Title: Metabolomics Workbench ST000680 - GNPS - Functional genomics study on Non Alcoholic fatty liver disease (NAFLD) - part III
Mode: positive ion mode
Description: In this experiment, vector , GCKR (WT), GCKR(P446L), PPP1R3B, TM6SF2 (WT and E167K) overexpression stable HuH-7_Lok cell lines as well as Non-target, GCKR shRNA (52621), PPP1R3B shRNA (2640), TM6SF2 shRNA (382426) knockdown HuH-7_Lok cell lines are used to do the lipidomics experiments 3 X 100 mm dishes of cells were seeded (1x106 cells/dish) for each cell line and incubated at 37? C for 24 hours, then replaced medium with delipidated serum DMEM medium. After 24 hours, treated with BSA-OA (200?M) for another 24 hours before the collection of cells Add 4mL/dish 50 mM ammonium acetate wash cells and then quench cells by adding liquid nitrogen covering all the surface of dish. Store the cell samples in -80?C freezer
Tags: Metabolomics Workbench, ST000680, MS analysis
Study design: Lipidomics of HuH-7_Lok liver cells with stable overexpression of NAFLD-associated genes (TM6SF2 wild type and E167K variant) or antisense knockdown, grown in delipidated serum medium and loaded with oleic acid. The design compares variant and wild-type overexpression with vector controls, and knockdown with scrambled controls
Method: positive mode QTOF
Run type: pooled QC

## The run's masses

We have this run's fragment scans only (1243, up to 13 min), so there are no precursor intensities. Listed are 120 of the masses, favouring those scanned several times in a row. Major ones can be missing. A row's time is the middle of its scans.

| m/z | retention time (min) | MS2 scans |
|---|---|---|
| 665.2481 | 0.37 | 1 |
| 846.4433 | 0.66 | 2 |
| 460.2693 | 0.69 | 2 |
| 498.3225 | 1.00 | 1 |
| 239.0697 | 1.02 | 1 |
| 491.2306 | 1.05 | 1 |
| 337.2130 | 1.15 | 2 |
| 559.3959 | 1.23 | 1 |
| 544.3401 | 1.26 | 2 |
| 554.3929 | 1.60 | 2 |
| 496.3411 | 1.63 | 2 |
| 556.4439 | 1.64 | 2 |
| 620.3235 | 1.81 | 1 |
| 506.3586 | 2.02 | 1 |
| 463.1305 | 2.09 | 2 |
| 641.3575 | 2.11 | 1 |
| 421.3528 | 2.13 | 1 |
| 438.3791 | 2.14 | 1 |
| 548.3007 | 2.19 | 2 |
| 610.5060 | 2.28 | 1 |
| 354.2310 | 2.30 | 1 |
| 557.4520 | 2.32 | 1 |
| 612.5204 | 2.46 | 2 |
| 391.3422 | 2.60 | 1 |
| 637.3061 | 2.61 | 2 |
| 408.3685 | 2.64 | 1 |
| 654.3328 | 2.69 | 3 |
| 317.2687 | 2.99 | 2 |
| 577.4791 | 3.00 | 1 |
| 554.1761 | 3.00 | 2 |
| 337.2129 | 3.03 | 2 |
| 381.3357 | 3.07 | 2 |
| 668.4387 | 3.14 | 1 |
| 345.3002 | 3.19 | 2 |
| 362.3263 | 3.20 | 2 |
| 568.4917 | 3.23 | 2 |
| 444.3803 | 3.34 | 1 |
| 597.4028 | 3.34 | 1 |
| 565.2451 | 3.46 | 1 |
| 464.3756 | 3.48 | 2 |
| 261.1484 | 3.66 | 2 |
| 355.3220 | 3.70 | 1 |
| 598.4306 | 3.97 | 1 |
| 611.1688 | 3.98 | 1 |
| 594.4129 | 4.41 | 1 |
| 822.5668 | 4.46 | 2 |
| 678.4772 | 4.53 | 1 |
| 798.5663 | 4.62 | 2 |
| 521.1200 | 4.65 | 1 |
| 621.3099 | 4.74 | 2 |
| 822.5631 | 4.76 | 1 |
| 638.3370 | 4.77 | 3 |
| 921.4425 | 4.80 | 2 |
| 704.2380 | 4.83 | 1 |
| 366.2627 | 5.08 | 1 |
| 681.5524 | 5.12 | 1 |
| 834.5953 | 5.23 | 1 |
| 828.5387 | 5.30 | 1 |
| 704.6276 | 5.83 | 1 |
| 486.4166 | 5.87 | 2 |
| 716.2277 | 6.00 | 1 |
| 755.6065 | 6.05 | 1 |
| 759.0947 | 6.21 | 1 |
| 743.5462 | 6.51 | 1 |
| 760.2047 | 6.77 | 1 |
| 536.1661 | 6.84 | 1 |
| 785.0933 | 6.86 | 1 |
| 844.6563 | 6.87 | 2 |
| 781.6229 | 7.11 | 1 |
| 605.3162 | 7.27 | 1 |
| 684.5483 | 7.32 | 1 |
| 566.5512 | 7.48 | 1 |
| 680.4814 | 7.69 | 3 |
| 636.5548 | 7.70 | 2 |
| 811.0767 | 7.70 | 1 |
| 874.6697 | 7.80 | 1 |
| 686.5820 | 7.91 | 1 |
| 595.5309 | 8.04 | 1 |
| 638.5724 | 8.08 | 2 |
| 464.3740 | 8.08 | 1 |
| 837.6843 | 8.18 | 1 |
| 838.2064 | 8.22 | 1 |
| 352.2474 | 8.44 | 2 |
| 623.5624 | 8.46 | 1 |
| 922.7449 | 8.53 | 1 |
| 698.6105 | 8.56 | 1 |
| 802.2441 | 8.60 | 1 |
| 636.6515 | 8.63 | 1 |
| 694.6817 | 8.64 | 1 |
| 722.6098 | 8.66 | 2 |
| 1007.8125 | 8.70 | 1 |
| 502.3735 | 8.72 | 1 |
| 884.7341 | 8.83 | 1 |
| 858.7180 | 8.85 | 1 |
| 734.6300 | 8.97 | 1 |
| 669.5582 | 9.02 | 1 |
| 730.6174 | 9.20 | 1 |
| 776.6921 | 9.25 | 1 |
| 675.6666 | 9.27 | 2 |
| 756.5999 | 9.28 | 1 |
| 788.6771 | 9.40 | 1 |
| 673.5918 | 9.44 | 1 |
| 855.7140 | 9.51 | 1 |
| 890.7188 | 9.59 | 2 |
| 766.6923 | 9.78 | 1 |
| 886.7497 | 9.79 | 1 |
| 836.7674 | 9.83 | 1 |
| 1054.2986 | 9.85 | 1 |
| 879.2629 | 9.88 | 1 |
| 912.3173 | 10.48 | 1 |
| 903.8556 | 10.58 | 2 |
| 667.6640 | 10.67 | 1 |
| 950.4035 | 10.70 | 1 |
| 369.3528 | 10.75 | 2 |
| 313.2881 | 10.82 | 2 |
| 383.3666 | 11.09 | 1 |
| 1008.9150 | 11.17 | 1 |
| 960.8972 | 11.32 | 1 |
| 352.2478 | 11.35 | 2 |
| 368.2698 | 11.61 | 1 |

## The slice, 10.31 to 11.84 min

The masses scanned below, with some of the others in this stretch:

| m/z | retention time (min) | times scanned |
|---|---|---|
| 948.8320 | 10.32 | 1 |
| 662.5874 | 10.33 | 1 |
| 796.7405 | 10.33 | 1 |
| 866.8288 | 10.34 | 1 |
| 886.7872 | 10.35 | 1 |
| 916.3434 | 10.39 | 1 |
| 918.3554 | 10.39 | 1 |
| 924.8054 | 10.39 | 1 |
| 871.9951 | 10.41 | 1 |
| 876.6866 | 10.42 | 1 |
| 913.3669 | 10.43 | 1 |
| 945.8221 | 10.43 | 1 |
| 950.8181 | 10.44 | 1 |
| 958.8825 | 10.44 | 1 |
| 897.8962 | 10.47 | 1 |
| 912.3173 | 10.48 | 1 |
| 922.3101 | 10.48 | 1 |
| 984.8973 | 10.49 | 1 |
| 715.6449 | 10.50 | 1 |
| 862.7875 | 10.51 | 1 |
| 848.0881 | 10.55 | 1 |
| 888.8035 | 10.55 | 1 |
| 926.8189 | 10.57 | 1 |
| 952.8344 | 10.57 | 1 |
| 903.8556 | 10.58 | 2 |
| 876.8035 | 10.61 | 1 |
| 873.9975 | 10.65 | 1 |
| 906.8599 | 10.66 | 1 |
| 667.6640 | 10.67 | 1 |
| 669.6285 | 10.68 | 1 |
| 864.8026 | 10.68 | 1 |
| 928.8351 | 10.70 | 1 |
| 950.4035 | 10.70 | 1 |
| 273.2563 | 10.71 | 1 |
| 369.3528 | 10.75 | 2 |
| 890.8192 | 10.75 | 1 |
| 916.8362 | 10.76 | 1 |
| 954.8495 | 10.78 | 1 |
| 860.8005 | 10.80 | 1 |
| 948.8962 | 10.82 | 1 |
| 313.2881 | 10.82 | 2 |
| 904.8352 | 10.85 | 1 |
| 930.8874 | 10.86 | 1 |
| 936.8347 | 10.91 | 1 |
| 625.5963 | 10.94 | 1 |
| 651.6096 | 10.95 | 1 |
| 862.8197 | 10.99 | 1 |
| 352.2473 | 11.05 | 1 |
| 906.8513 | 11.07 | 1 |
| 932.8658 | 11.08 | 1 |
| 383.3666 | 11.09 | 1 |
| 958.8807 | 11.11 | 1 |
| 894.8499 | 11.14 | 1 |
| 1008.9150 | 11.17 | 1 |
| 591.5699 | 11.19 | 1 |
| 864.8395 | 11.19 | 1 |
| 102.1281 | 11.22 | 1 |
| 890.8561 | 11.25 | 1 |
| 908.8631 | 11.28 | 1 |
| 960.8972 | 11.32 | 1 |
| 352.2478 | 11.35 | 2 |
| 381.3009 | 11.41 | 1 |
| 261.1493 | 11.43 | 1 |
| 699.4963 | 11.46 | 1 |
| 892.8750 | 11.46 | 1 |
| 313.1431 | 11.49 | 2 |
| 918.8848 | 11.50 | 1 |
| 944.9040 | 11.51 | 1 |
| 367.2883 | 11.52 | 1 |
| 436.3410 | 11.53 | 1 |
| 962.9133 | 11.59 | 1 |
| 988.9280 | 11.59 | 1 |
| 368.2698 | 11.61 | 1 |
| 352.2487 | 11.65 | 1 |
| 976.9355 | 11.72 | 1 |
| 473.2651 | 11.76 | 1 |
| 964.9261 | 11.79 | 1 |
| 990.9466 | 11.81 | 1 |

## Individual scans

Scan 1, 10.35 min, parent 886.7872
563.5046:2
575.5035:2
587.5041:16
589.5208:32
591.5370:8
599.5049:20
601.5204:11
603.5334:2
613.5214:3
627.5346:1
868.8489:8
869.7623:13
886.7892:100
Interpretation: Level 3: TG 53:4 | C56H100O6 | [M+NH4]+. Only the total of carbons and double bonds is known.
Fragment ions:
- 563.5046 C36H67O4+
- 575.5035 C37H67O4+
- 587.5041 C38H67O4+
- 589.5208 C38H69O4+
- 591.5370 C38H71O4+
- 599.5049 C39H67O4+
- 601.5204 C39H69O4+
- 603.5334 C39H71O4+
- 613.5214 C40H69O4+
- 627.5346 C41H71O4+
- 869.7623 C56H101O6+ (NH3 lost)
- 886.7892 C56H104NO6+ precursor

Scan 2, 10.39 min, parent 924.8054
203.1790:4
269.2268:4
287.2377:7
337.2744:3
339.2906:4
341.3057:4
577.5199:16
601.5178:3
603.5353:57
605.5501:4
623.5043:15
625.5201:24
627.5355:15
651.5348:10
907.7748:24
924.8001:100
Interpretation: Level 3: TG 56:6 | C59H102O6 | [M+NH4]+.
Fragment ions:
- 203.1790 C15H23+
- 269.2268 C20H29+
- 287.2377 C20H31O+
- 337.2744 C21H37O3+
- 339.2906 C21H39O3+
- 341.3057 C21H41O3+
- 577.5199 C37H69O4+
- 601.5178 C39H69O4+
- 603.5353 C39H71O4+
- 605.5501 C39H73O4+
- 623.5043 C41H67O4+
- 625.5201 C41H69O4+
- 627.5355 C41H71O4+
- 651.5348 C43H71O4+
- 907.7748 C59H103O6+ (NH3 lost)
- 924.8001 C59H106NO6+ precursor

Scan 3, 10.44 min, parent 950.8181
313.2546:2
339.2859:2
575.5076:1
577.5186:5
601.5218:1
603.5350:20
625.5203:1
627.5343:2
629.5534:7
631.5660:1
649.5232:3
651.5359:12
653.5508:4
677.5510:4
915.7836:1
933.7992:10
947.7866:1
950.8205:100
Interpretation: The ion is C61H108NO6+. Class: Glycerolipids.
Fragment ions:
- 577.5186 C37H69O4+
- 603.5350 C39H71O4+
- 625.5203 C41H69O4+
- 627.5343 C41H71O4+
- 631.5660 C41H75O4+
- 649.5232 C39H71NO6+•
- 651.5359 C43H71O4+
- 653.5508 C43H73O4+
- 677.5510 C45H73O4+
- 915.7836 C61H103O5+ (H2O + NH3 lost)
- 950.8205 C61H108NO6+ precursor

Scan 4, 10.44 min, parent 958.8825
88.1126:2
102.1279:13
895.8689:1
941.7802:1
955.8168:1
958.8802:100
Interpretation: Fragments with one fitting formula: 102.1279 C6H16N+, 88.1126 C5H14N+. Formula: undetermined. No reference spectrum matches.

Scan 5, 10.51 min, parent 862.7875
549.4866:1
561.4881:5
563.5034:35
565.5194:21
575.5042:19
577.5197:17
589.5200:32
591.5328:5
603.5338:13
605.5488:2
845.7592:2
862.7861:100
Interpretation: triacylglycerol; TG 51:2; C54H100O6; [M+NH4]+.
Fragment ions:
- 549.4866 C35H65O4+
- 561.4881 C36H65O4+
- 563.5034 C36H67O4+
- 565.5194 C36H69O4+
- 575.5042 C37H67O4+
- 577.5197 C37H69O4+
- 589.5200 C38H69O4+
- 591.5328 C38H71O4+
- 603.5338 C39H71O4+
- 605.5488 C39H73O4+
- 845.7592 C54H101O6+ (NH3 lost)
- 862.7861 C54H104NO6+ precursor

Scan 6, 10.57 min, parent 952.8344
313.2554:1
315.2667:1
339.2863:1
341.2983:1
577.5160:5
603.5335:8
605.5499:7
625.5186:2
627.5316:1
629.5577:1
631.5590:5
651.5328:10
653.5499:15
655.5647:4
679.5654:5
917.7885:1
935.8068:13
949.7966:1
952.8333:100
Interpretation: triacylglycerol; TG 58:6; C61H106O6; [M+NH4]+.
Fragment ions:
- 315.2667 C22H35O+
- 577.5160 C37H69O4+
- 603.5335 C39H71O4+
- 605.5499 C39H73O4+
- 625.5186 C41H69O4+
- 627.5316 C41H71O4+
- 651.5328 C43H71O4+
- 653.5499 C43H73O4+
- 655.5647 C43H75O4+
- 679.5654 C45H75O4+
- 935.8068 C61H107O6+ (NH3 lost)
- 952.8333 C61H110NO6+ precursor

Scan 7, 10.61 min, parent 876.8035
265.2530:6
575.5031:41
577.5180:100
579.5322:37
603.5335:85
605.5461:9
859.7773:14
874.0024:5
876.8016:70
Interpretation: Level 3: TG 52:2 | C55H102O6 | [M+NH4]+. Only the total of carbons and double bonds is known.
Fragment ions:
- 265.2530 C18H33O+
- 575.5031 C37H67O4+
- 577.5180 C37H69O4+
- 579.5322 C37H71O4+
- 603.5335 C39H71O4+
- 605.5461 C39H73O4+
- 859.7773 C55H103O6+ (NH3 lost)
- 876.8016 C55H106NO6+ precursor

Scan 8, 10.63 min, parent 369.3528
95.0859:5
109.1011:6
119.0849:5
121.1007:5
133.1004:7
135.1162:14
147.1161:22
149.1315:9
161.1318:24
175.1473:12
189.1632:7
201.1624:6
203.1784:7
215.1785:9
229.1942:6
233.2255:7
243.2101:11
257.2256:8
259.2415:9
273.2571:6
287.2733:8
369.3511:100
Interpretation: The ion is C27H45+. Class: Steroids and steroid derivatives.
Fragment ions:
- 95.0859 C7H11+
- 109.1011 C8H13+
- 119.0849 C9H11+
- 121.1007 C9H13+
- 133.1004 C10H13+
- 135.1162 C10H15+
- 147.1161 C11H15+
- 149.1315 C11H17+
- 161.1318 C12H17+
- 175.1473 C13H19+
- 189.1632 C14H21+
- 201.1624 C15H21+
- 203.1784 C15H23+
- 215.1785 C16H23+
- 229.1942 C17H25+
- 233.2255 C17H29+
- 243.2101 C18H27+
- 257.2256 C19H29+
- 259.2415 C19H31+
- 273.2571 C20H33+ (C7H12 lost)
- 287.2733 C21H35+ (C6H10 lost)
- 369.3511 C27H45+ precursor

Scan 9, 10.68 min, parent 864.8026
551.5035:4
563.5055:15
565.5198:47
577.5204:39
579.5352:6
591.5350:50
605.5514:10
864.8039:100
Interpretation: Lipid: TG 51:1 (C54H102O6, [M+NH4]+).
Fragment ions:
- 551.5035 C35H67O4+
- 563.5055 C36H67O4+
- 565.5198 C36H69O4+
- 577.5204 C37H69O4+
- 579.5352 C37H71O4+
- 591.5350 C38H71O4+
- 605.5514 C39H73O4+
- 864.8039 C54H106NO6+ precursor

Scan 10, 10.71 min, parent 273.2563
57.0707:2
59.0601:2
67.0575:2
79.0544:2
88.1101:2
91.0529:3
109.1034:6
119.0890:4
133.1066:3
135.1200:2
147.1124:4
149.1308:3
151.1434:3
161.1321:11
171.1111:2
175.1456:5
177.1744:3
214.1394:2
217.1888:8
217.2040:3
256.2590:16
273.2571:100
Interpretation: Fragments with one fitting formula: 161.1321 C12H17+, 79.0544 C6H7+, 59.0601 C2H7N2+, 57.0707 C4H9+. Formula: undetermined. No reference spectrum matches.

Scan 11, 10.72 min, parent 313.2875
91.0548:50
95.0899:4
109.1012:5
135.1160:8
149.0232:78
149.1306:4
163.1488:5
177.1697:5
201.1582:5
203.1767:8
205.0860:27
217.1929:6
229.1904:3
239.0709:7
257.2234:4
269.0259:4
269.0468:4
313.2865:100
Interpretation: Fragments with one fitting formula: 163.1488 C12H19+, 135.1160 C10H15+, 109.1012 C8H13+, 91.0548 C7H7+. Commonly read as 91.0548 (benzyl or tropylium), though other structures fit. Formula: undetermined. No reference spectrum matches.

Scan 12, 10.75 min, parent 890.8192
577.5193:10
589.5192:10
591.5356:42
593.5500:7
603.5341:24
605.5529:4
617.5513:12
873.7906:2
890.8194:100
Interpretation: [M+NH4]+ of TG 53:2, C56H104O6 (rule-based lipid annotation).
Fragment ions:
- 577.5193 C37H69O4+
- 589.5192 C38H69O4+
- 591.5356 C38H71O4+
- 593.5500 C38H73O4+
- 603.5341 C39H71O4+
- 605.5529 C39H73O4+
- 617.5513 C40H73O4+
- 873.7906 C56H105O6+ (NH3 lost)
- 890.8194 C56H108NO6+ precursor

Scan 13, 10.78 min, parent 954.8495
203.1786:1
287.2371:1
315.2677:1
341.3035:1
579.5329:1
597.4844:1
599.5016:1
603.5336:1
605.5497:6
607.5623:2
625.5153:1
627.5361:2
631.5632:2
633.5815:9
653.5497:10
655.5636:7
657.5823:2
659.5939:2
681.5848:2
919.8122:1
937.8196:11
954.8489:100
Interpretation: triacylglycerol; TG 58:5; C61H108O6; [M+NH4]+.
Fragment ions:
- 203.1786 C15H23+
- 287.2371 C20H31O+
- 315.2677 C22H35O+
- 341.3035 C21H41O3+
- 579.5329 C37H71O4+
- 597.4844 C39H65O4+
- 599.5016 C39H67O4+
- 603.5336 C39H71O4+
- 605.5497 C39H73O4+
- 607.5623 C39H75O4+
- 625.5153 C41H69O4+
- 627.5361 C41H71O4+
- 631.5632 C41H75O4+
- 633.5815 C41H77O4+
- 653.5497 C43H73O4+
- 655.5636 C43H75O4+
- 657.5823 C43H77O4+
- 659.5939 C43H79O4+
- 681.5848 C45H77O4+
- 919.8122 C61H107O5+ (H2O + NH3 lost)
- 937.8196 C61H109O6+ (NH3 lost)
- 954.8489 C61H112NO6+ precursor

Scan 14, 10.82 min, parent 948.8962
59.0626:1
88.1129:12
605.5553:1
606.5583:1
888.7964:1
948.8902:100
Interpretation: Best ion formula, uncertain: C60H118NO6+. This scan alone may not settle the call.

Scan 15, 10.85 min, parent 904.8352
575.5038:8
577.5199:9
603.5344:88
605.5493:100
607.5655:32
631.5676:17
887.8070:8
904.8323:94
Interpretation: triacylglycerol; TG 54:2; C57H106O6; [M+NH4]+.
Fragment ions:
- 575.5038 C37H67O4+
- 577.5199 C37H69O4+
- 603.5344 C39H71O4+
- 605.5493 C39H73O4+
- 607.5655 C39H75O4+
- 631.5676 C41H75O4+
- 887.8070 C57H107O6+ (NH3 lost)
- 904.8323 C57H110NO6+ precursor

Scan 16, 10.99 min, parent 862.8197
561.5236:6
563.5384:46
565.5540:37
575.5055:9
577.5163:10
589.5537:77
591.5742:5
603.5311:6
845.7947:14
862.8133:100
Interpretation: TG O-52:2, C55H104O5, [M+NH4]+ (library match). Belongs to ether triacylglycerol.
Fragment ions:
- 561.5236 C37H69O3+
- 563.5384 C37H71O3+
- 565.5540 C37H73O3+
- 577.5163 C37H69O4+
- 589.5537 C39H73O3+
- 845.7947 C55H105O5+ (NH3 lost)
- 862.8133 C55H108NO5+ precursor

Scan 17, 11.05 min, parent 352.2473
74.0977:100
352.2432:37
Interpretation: Best ion formula, uncertain: C20H34NO4+. This scan alone may not settle the call.

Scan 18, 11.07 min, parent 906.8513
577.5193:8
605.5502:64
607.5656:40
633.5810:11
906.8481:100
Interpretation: Level 3: TG 54:1 | C57H108O6 | [M+NH4]+.
Fragment ions:
- 577.5193 C37H69O4+
- 605.5502 C39H73O4+
- 607.5656 C39H75O4+
- 633.5810 C41H77O4+
- 906.8481 C57H112NO6+ precursor

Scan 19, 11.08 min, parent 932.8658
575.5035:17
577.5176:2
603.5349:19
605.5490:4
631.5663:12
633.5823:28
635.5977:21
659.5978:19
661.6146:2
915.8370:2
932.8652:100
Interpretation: Level 3: TG 56:2 | C59H110O6 | [M+NH4]+.
Fragment ions:
- 575.5035 C37H67O4+
- 577.5176 C37H69O4+
- 603.5349 C39H71O4+
- 605.5490 C39H73O4+
- 631.5663 C41H75O4+
- 633.5823 C41H77O4+
- 635.5977 C41H79O4+
- 659.5978 C43H79O4+
- 661.6146 C43H81O4+
- 915.8370 C59H111O6+ (NH3 lost)
- 932.8652 C59H114NO6+ precursor

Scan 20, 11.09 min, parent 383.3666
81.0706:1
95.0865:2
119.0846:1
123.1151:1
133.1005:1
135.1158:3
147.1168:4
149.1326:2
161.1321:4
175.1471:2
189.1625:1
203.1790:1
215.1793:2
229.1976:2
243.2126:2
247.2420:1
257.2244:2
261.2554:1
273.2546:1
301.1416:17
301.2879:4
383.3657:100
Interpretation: Best ion formula, uncertain: C28H47+. This scan alone may not settle the call.

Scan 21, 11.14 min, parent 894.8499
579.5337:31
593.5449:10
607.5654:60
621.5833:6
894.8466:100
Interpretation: triacylglycerol; TG 53:0; C56H108O6; [M+NH4]+. Sum composition; the individual chains are not resolved.
Fragment ions:
- 579.5337 C37H71O4+
- 607.5654 C39H75O4+
- 621.5833 C40H77O4+
- 894.8466 C56H112NO6+ precursor

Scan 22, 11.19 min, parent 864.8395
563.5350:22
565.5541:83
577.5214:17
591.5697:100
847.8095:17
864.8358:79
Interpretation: Best ion formula, uncertain: C55H110NO5+.
Fragment ions:
- 565.5541 C37H73O3+
- 591.5697 C39H75O3+
- 847.8095 C55H107O5+ (NH3 lost)
- 864.8358 C55H110NO5+ precursor

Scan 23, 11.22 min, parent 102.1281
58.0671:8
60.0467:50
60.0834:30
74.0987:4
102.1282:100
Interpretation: Best ion formula, uncertain: C6H16N+.

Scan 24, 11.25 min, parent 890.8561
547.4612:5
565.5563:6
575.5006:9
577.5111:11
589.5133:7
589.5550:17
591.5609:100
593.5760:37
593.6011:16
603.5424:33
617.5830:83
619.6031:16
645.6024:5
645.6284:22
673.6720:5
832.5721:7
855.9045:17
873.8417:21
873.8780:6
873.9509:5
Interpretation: The ion is C57H112NO5+. Class: Glycerolipids. This scan alone may not settle the call.
Fragment ions:
- 565.5563 C37H73O3+
- 589.5550 C39H73O3+
- 617.5830 C41H77O3+
- 619.6031 C41H79O3+

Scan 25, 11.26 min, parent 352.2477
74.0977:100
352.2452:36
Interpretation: The ion is C20H34NO4+. This scan alone may not settle the call.

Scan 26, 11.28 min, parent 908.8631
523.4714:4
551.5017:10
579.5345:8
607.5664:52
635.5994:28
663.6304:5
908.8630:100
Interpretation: Lipid: TG 54:0 (C57H110O6, [M+NH4]+).
Fragment ions:
- 523.4714 C33H63O4+
- 551.5017 C35H67O4+
- 579.5345 C37H71O4+
- 607.5664 C39H75O4+
- 635.5994 C41H79O4+
- 663.6304 C43H83O4+
- 908.8630 C57H114NO6+ precursor

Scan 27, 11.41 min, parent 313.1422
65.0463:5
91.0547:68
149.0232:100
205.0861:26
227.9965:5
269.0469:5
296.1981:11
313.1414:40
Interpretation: [M+H]+ of C19H20O4; probably Benzyl butyl phthalate, CCCCOC(=O)c1ccccc1C(=O)OCc1ccccc1 or a near isomer. Class: Benzene and substituted derivatives.
Ranked candidates for C19H20O4 [M+H]+:
- Benzyl butyl phthalate, CCCCOC(=O)c1ccccc1C(=O)OCc1ccccc1, p=44%
- not listed, p=56%
Fragment ions:
- 91.0547 C7H7+
- 149.0232 C8H5O3+
- 205.0861 C12H13O3+
- 313.1414 C19H21O4+ precursor

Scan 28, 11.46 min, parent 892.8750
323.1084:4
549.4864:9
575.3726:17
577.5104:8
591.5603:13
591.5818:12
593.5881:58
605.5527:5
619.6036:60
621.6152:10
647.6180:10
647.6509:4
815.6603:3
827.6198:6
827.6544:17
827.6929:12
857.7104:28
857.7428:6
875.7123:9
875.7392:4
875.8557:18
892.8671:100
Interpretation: The ion is C57H114NO5+. Class: Glycerolipids.
Fragment ions:
- 593.5881 C39H77O3+
- 619.6036 C41H79O3+
- 621.6152 C41H81O3+
- 892.8671 C57H114NO5+ precursor

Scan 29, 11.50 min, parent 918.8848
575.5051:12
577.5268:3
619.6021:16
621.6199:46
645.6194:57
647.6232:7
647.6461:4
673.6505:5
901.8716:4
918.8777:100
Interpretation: Best ion formula, uncertain: C59H116NO5+.
Fragment ions:
- 619.6021 C41H79O3+
- 621.6199 C41H81O3+
- 645.6194 C43H81O3+
- 673.6505 C45H85O3+
- 918.8777 C59H116NO5+ precursor

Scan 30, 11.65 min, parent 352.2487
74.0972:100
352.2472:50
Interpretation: The ion is C20H34NO4+.
Fragment ions:
- 74.0972 C4H12N+
- 352.2472 C20H34NO4+ precursor

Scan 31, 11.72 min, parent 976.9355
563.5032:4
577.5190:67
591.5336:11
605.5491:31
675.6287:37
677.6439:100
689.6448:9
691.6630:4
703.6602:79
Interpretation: Ion C62H122NO6+, likely [M+NH4]+ of C62H118O6; structure open. Class: Glycerolipids.
Fragment ions:
- 563.5032 C36H67O4+
- 577.5190 C37H69O4+
- 591.5336 C38H71O4+
- 605.5491 C39H73O4+
- 675.6287 C44H83O4+
- 677.6439 C44H85O4+
- 689.6448 C45H85O4+
- 691.6630 C45H87O4+
- 703.6602 C46H87O4+

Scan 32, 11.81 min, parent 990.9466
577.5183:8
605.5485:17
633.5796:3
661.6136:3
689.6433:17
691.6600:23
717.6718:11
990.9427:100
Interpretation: Level 3: TG 60:1 | C63H120O6 | [M+NH4]+.
Fragment ions:
- 577.5183 C37H69O4+
- 605.5485 C39H73O4+
- 633.5796 C41H77O4+
- 661.6136 C43H81O4+
- 689.6433 C45H85O4+
- 691.6600 C45H87O4+
- 717.6718 C47H89O4+
- 990.9427 C63H124NO6+ precursor

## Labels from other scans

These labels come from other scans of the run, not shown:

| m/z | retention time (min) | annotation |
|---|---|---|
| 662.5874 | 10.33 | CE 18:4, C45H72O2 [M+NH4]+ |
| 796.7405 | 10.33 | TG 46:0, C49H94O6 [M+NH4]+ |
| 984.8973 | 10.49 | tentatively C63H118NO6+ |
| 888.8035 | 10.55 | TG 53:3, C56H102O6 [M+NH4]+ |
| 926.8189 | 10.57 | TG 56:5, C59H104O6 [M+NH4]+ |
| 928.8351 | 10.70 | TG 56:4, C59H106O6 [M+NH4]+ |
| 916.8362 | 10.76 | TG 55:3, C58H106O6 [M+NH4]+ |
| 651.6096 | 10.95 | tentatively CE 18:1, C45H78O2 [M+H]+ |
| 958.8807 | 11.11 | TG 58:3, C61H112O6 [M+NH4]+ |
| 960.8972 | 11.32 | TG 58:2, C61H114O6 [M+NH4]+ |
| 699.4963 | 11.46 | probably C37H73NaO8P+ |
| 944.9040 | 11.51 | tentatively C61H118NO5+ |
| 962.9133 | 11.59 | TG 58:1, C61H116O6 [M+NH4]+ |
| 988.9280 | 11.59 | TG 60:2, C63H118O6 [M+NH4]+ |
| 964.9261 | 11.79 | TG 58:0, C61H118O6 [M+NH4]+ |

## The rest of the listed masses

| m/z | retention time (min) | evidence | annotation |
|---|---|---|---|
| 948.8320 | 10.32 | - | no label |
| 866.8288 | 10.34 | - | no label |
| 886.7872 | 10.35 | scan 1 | TG 53:4, C56H100O6 [M+NH4]+ |
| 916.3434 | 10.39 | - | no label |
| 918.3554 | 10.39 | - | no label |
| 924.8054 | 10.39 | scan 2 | TG 56:6, C59H102O6 [M+NH4]+ |
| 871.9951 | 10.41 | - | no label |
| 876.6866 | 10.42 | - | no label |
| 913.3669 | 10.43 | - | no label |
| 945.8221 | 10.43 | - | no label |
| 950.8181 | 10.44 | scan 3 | C61H108NO6+ |
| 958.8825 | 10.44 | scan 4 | no label |
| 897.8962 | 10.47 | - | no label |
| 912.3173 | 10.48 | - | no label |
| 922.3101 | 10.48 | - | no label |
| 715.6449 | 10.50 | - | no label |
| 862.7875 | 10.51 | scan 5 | TG 51:2, C54H100O6 [M+NH4]+ |
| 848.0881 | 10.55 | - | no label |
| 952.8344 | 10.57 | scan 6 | TG 58:6, C61H106O6 [M+NH4]+ |
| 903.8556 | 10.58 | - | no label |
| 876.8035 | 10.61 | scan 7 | TG 52:2, C55H102O6 [M+NH4]+ |
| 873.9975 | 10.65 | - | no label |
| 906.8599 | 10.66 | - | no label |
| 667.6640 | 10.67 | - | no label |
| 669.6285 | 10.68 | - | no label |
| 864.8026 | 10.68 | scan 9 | TG 51:1, C54H102O6 [M+NH4]+ |
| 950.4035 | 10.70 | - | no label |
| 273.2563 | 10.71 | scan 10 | no label |
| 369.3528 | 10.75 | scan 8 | C27H45+ |
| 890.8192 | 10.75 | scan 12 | TG 53:2, C56H104O6 [M+NH4]+ |
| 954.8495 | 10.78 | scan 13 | TG 58:5, C61H108O6 [M+NH4]+ |
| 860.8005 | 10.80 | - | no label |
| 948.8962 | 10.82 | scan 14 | tentatively C60H118NO6+ |
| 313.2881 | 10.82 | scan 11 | no label |
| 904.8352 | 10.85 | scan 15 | TG 54:2, C57H106O6 [M+NH4]+ |
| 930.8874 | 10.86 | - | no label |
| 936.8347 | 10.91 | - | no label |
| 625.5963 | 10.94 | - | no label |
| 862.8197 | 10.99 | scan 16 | putatively TG O-52:2, C55H104O5 [M+NH4]+ |
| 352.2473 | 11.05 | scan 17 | tentatively C20H34NO4+ |
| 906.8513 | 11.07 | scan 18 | TG 54:1, C57H108O6 [M+NH4]+ |
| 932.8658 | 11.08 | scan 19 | TG 56:2, C59H110O6 [M+NH4]+ |
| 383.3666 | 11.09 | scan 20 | tentatively C28H47+ |
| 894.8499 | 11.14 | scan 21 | TG 53:0, C56H108O6 [M+NH4]+ |
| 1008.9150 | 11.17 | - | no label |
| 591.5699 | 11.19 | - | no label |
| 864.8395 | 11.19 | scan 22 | tentatively C55H110NO5+ |
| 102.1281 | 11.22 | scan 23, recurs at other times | tentatively C6H16N+ (perhaps background, or a peak's tail) |
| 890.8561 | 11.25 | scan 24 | probably C57H112NO5+ |
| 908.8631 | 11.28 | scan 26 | TG 54:0, C57H110O6 [M+NH4]+ |
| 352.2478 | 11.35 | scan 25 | probably C20H34NO4+ |
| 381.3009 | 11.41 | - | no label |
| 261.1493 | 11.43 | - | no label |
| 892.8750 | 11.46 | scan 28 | C57H114NO5+ |
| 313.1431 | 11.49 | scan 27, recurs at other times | likely Benzyl butyl phthalate or an isomer, C19H20O4 [M+H]+, usually a lab contaminant (perhaps background, or a peak's tail) |
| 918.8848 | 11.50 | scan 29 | tentatively C59H116NO5+ |
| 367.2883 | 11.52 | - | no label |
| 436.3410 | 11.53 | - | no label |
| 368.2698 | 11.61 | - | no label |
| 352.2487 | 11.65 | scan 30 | C20H34NO4+ |
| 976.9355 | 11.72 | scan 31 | probably C62H118O6 [M+NH4]+ |
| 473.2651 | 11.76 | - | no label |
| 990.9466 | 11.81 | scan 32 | TG 60:1, C63H120O6 [M+NH4]+ |